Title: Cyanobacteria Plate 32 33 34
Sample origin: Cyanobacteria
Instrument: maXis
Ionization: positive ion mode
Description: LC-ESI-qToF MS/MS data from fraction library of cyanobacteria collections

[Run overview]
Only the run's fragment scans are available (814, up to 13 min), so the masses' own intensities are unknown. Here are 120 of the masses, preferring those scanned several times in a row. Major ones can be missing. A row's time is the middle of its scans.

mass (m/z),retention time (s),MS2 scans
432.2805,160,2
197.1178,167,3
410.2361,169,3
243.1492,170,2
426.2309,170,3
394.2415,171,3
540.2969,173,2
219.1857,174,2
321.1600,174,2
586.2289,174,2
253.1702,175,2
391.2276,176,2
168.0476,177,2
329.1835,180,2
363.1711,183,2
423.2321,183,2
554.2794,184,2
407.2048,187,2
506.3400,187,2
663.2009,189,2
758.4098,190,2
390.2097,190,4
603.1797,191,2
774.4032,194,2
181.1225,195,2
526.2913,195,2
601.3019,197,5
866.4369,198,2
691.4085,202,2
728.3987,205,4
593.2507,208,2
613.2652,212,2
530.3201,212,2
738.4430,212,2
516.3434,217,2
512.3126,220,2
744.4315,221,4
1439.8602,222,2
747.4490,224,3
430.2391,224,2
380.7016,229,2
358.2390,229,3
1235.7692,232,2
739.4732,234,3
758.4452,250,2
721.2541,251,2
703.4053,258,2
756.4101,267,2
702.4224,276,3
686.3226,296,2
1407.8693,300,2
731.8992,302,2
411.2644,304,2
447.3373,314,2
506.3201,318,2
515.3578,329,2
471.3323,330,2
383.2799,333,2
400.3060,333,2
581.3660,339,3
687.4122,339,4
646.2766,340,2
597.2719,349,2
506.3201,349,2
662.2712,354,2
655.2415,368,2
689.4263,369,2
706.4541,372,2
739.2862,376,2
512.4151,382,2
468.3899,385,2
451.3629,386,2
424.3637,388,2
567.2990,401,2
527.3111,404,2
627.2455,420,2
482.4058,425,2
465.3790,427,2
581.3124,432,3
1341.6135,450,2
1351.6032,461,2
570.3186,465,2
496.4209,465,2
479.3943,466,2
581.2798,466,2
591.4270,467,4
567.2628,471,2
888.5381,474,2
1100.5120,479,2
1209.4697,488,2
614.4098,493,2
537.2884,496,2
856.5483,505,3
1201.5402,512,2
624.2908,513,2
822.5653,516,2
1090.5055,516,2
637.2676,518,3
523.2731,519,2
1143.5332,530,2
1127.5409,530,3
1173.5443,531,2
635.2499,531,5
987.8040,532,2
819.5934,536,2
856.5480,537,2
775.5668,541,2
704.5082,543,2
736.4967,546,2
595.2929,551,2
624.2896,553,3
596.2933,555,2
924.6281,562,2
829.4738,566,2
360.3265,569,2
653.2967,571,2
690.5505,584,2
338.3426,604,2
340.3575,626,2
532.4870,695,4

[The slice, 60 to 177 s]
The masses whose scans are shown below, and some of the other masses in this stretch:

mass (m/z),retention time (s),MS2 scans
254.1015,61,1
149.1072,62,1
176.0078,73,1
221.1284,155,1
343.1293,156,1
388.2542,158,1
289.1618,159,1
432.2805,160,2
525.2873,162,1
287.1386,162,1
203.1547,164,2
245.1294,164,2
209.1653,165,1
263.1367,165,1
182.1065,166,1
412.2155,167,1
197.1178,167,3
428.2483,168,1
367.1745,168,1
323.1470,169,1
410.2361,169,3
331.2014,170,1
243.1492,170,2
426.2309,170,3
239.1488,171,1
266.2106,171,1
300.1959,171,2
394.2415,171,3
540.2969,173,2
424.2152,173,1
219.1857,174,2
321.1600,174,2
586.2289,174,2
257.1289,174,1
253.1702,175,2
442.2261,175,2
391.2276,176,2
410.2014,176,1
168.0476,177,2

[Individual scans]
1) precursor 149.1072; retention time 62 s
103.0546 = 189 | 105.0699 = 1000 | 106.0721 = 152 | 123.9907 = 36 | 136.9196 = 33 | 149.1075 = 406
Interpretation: Likely formula C9H12N2 ([M+H]+, ion C9H13N2+). Confidence 0.91.
Peaks:
103.0546 = C8H7+ (loss of CH6N2)
105.0699 = C8H9+ (loss of CH4N2)
149.1075 = precursor
Structure candidates for C9H12N2 [M+H]+, most likely first:
8,9-diazapentacyclo[5.4.0.02,6.03,11.04,10]undecane, C1C2C3NNC4C1C1C2C3C41 5%
2-(2-methylphenyl)ethylidenehydrazine, Cc1ccccc1CC=NN 3%
N'-(1-phenylethyl)methanimidamide, CC(N=CN)c1ccccc1 3%
not listed 89%

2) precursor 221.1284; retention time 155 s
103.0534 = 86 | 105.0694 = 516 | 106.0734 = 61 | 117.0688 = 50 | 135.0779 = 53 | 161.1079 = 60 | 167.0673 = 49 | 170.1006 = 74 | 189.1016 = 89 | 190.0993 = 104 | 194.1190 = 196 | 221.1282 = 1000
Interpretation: Likely formula C12H16N2O2 ([M+H]+, ion C12H17N2O2+). Confidence 0.80.
Peaks:
103.0534 = C8H7+
105.0694 = C8H9+
117.0688 = C9H9+
161.1079 = C10H13N2+ (loss of C2H4O2)
189.1016 = C11H13N2O+ (loss of CH4O)
221.1282 = precursor

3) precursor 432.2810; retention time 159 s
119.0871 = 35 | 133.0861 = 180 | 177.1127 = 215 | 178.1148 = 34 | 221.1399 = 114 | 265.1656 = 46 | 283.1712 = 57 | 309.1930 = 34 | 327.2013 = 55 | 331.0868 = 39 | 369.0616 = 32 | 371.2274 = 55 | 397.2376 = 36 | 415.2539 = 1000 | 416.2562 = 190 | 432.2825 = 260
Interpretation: Likely Nonaethylene glycol, OCCOCCOCCOCCOCCOCCOCCOCCOCCO (C18H38O10, [M+NH4]+). Confidence 0.85.
Peaks:
133.0861 = C6H13O3+
177.1127 = C8H17O4+
221.1399 = C13H19NO2+•
327.2013 = C14H31O8+
371.2274 = C16H35O9+ (loss of C2H7NO)
415.2539 = C18H39O10+ (loss of NH3)
432.2825 = precursor
Structure candidates for C18H38O10 [M+NH4]+, most likely first:
Nonaethylene glycol, OCCOCCOCCOCCOCCOCCOCCOCCOCCO 85%
not listed 15%

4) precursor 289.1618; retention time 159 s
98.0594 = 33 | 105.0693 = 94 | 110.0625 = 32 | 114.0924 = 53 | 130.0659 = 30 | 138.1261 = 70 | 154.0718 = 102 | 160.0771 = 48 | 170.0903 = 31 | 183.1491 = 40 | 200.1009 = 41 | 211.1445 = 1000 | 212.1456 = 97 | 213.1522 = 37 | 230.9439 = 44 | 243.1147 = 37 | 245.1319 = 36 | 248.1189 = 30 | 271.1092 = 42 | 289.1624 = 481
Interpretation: By mass alone: 105.0693 C8H9+.

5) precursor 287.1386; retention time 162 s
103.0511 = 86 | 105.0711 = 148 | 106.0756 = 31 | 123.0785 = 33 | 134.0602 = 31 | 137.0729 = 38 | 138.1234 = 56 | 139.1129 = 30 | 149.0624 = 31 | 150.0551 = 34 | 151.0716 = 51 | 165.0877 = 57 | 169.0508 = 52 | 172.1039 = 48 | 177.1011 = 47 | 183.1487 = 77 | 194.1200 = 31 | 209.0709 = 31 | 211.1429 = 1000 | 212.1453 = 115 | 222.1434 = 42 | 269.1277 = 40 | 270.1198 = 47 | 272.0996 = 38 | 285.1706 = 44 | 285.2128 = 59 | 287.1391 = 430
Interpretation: Ion formula probably C16H19N2O3+. A better scan would help confirm this.

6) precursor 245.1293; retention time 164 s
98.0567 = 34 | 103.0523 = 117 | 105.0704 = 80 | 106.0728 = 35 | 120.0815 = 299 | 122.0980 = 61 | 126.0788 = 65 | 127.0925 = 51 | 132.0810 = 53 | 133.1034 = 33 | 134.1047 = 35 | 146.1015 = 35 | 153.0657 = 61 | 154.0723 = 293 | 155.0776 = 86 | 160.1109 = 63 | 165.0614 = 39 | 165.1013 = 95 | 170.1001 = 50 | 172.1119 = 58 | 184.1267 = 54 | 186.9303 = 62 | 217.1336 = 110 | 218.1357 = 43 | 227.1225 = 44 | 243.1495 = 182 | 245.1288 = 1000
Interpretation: Likely formula C14H16N2O2 ([M+H]+, ion C14H17N2O2+).

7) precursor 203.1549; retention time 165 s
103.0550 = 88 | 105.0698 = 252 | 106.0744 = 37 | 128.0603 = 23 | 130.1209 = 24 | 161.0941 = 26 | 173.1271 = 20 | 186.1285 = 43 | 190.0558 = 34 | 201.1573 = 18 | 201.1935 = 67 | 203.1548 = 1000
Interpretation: Ranked ion formulas (unconfirmed): C13H19N2+, score 0.92. If right, neutral C13H18N2, [M+H]+. Assuming C13H19N2+: assigned product ions: 186.1285 C13H16N+, 105.0698 C8H9+, 103.0550 C8H7+. Neutral losses: NH3 to 186.1285.

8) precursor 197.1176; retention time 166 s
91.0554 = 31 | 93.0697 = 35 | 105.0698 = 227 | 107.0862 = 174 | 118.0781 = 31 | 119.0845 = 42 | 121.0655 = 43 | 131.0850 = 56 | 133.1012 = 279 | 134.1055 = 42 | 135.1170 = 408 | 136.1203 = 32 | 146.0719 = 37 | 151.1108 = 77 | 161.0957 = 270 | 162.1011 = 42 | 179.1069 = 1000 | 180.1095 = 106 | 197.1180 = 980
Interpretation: Neutral formula C11H16O3 ([M+H]+); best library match Loliolide, SMILES CC1(C)CC(O)CC2(C)OC(=O)C=C12. Regioisomers cannot be ruled out by MS2.
Peaks:
93.0697 = C7H9+
105.0698 = C8H9+ (loss of C3H8O3)
107.0862 = C8H11+ (loss of C3H6O3)
119.0845 = C9H11+ (loss of C2H6O3)
121.0655 = C8H9O+ (loss of C3H8O2)
131.0850 = C10H11+
133.1012 = C10H13+ (loss of CH2O2 + H2O)
135.1170 = C10H15+ (loss of CH2O3)
151.1108 = C10H15O+ (loss of CH2O2)
161.0957 = C11H13O+ (loss of 2 H2O)
179.1069 = C11H15O2+ (loss of H2O)
197.1180 = precursor

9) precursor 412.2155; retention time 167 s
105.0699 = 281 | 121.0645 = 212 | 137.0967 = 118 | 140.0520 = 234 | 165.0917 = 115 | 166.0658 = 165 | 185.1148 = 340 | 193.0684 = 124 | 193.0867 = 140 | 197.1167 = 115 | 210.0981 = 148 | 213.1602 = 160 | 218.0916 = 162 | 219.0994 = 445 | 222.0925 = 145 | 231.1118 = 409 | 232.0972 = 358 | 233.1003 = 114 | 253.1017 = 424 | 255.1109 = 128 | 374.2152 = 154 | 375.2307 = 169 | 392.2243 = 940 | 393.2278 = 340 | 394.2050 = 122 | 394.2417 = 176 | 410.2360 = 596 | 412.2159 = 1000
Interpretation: Neutral losses: H2O to 394.2050. By mass alone: 137.0967 C9H13O+, 105.0699 C8H9+.

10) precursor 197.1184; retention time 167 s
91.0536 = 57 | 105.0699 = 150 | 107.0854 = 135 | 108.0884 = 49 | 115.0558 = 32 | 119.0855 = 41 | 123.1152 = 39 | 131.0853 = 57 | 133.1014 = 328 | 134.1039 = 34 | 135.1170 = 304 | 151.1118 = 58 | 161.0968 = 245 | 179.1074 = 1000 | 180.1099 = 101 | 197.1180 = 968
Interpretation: Ion formula C11H17O3+; adduct and structure open. Confidence 1.00.
Peaks:
91.0536 = C7H7+
105.0699 = C8H9+ (loss of C3H8O3)
107.0854 = C8H11+ (loss of C3H6O3)
119.0855 = C9H11+ (loss of C2H6O3)
131.0853 = C10H11+
133.1014 = C10H13+ (loss of CH2O2 + H2O)
135.1170 = C10H15+ (loss of CH2O3)
151.1118 = C10H15O+ (loss of CH2O2)
161.0968 = C11H13O+ (loss of 2 H2O)
179.1074 = C11H15O2+ (loss of H2O)
197.1180 = precursor

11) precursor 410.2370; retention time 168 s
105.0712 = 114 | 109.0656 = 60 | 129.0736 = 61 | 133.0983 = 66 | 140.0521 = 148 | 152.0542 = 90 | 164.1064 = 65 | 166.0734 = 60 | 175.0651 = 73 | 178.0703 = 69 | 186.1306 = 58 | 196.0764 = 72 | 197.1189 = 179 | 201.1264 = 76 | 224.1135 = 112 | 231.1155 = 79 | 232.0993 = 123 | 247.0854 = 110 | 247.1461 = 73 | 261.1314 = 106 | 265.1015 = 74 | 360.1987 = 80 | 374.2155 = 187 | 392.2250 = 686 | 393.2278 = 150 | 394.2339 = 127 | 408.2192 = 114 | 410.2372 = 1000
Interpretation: Ion formula probably C22H36NO4S+. Confidence 0.68.
Peaks:
109.0656 = C7H9O+
129.0736 = C7H13S+
140.0521 = C7H10NS+
164.1064 = C10H14NO+
186.1306 = C10H20NS+
197.1189 = C14H15N+•
201.1264 = C14H17O+
232.0993 = C10H18NO3S+
261.1314 = C16H21OS+
360.1987 = C21H30NO2S+
374.2155 = C22H32NO2S+ (loss of 2 H2O)
392.2250 = C22H34NO3S+ (loss of H2O)
410.2372 = precursor

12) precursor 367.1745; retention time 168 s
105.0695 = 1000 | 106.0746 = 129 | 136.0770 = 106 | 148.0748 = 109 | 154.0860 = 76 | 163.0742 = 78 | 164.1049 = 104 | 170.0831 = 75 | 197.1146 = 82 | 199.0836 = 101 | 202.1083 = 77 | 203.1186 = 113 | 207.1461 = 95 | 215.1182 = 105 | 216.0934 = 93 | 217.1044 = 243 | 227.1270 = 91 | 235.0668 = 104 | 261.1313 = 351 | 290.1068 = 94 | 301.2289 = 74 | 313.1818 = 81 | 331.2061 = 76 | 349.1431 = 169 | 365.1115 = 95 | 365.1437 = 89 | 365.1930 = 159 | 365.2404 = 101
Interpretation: By mass alone: 105.0695 C8H9+.

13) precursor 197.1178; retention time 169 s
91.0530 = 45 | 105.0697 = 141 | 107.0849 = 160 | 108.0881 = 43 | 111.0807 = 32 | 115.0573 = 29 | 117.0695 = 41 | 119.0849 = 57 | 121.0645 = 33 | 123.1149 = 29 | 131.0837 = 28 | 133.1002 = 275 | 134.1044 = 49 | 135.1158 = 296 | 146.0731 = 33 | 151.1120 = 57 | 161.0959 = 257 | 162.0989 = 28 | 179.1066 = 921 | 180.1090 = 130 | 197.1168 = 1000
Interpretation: Ion formula C11H17O3+; adduct and structure open. Confidence 1.00. Likely class: Benzofurans.
Peaks:
105.0697 = C8H9+ (loss of C3H8O3)
107.0849 = C8H11+ (loss of C3H6O3)
117.0695 = C9H9+
119.0849 = C9H11+ (loss of C2H6O3)
133.1002 = C10H13+ (loss of CH2O2 + H2O)
135.1158 = C10H15+ (loss of CH2O3)
151.1120 = C10H15O+ (loss of CH2O2)
161.0959 = C11H13O+ (loss of 2 H2O)
179.1066 = C11H15O2+ (loss of H2O)
197.1168 = precursor

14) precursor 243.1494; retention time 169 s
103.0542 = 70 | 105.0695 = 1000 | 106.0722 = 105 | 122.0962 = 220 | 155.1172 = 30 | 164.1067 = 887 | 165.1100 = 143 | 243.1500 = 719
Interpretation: Likely formula C15H18N2O ([M+H]+, ion C15H19N2O+). Confidence 0.81.
Peaks:
103.0542 = C8H7+
105.0695 = C8H9+
122.0962 = C8H12N+
164.1067 = C10H14NO+ (loss of C5H5N)
243.1500 = precursor

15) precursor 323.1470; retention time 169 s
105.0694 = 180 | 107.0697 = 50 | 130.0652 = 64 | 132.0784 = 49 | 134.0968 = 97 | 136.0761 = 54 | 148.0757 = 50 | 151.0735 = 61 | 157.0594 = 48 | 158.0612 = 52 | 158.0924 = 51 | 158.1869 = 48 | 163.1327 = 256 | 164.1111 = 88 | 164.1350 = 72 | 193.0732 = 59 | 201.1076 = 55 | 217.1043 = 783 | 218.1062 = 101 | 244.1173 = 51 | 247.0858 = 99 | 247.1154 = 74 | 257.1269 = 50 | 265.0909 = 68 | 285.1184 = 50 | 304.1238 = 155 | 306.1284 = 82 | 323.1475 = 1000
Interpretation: By mass alone: 163.1327 C8H19O3+, 136.0761 C8H10NO+, 134.0968 C9H12N+, 130.0652 C9H8N+, 107.0697 C4H11O3+, 105.0694 C8H9+.

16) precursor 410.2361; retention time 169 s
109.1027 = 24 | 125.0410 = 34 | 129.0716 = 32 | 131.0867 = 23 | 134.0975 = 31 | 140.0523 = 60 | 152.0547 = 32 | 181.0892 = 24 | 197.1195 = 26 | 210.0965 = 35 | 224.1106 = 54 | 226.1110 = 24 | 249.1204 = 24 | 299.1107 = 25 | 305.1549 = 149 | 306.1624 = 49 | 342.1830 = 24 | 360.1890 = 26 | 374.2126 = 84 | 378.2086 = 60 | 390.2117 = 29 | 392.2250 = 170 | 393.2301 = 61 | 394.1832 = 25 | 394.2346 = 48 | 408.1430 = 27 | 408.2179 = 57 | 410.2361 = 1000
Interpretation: Ion formula probably C22H36NO4S+. Confidence 0.78.
Peaks:
125.0410 = C7H9S+
140.0523 = C7H10NS+
181.0892 = C7H17O3S+
197.1195 = C14H15N+•
224.1106 = C12H18NOS+
226.1110 = C8H20NO4S+
305.1549 = C18H25O2S+
374.2126 = C22H32NO2S+ (loss of 2 H2O)
378.2086 = C21H32NO3S+ (loss of CH4O)
392.2250 = C22H34NO3S+ (loss of H2O)
410.2361 = precursor

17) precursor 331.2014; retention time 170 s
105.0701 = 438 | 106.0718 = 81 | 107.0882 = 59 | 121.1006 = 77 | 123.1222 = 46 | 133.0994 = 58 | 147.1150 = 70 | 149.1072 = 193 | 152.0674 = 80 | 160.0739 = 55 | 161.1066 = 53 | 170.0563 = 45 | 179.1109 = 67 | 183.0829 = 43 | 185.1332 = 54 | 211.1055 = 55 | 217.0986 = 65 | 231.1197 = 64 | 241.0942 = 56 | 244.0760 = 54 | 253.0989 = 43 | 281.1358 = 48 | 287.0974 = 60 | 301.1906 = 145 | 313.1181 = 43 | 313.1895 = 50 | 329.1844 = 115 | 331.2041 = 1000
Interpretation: Neutral losses: H2O to 313.1895, CH2O to 301.1906. By mass alone: 161.1066 C10H13N2+, 149.1072 C9H13N2+, 121.1006 C9H13+, 105.0701 C8H9+.

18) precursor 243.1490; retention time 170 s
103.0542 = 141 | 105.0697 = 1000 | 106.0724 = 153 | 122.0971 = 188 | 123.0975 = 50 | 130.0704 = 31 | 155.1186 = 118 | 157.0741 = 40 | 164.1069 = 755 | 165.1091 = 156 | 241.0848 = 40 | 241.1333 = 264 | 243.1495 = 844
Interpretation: Likely formula C15H18N2O ([M+H]+, ion C15H19N2O+). Confidence 0.80.
Peaks:
103.0542 = C8H7+
105.0697 = C8H9+
122.0971 = C8H12N+
155.1186 = C8H15N2O+ (loss of C7H4)
164.1069 = C10H14NO+ (loss of C5H5N)
243.1495 = precursor

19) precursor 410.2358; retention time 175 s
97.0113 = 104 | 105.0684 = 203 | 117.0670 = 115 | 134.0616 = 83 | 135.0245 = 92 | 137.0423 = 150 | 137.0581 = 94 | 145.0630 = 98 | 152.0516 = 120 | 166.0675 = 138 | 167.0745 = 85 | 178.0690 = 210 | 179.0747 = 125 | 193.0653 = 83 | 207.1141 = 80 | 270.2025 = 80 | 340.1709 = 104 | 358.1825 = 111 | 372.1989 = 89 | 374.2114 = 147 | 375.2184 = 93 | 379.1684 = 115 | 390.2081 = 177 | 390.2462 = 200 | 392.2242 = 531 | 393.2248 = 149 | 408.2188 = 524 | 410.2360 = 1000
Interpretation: Ion formula probably C22H36NO4S+.

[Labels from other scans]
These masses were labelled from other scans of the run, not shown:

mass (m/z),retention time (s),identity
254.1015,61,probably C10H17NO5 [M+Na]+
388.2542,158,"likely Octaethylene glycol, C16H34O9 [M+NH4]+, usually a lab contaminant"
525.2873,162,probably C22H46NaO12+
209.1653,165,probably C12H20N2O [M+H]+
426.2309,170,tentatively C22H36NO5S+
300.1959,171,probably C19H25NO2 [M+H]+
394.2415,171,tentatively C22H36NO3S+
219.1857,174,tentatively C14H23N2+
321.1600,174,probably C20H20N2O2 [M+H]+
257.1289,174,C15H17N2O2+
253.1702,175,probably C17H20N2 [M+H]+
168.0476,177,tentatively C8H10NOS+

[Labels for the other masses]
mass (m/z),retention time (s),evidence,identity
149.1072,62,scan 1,probably C9H12N2 [M+H]+
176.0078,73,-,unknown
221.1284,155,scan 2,probably C12H16N2O2 [M+H]+
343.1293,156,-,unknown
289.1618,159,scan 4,unknown
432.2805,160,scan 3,"likely Nonaethylene glycol, C18H38O10 [M+NH4]+, usually a lab contaminant"
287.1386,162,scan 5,tentatively C16H19N2O3+
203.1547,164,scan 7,unknown
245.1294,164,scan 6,probably C14H16N2O2 [M+H]+
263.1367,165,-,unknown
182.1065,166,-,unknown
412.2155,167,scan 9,unknown
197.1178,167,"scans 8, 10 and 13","putatively Loliolide, C11H16O3 [M+H]+"
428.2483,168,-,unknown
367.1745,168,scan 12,unknown
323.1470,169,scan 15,unknown
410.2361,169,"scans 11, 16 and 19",tentatively C22H36NO4S+
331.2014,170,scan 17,unknown
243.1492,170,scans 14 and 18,probably C15H18N2O [M+H]+
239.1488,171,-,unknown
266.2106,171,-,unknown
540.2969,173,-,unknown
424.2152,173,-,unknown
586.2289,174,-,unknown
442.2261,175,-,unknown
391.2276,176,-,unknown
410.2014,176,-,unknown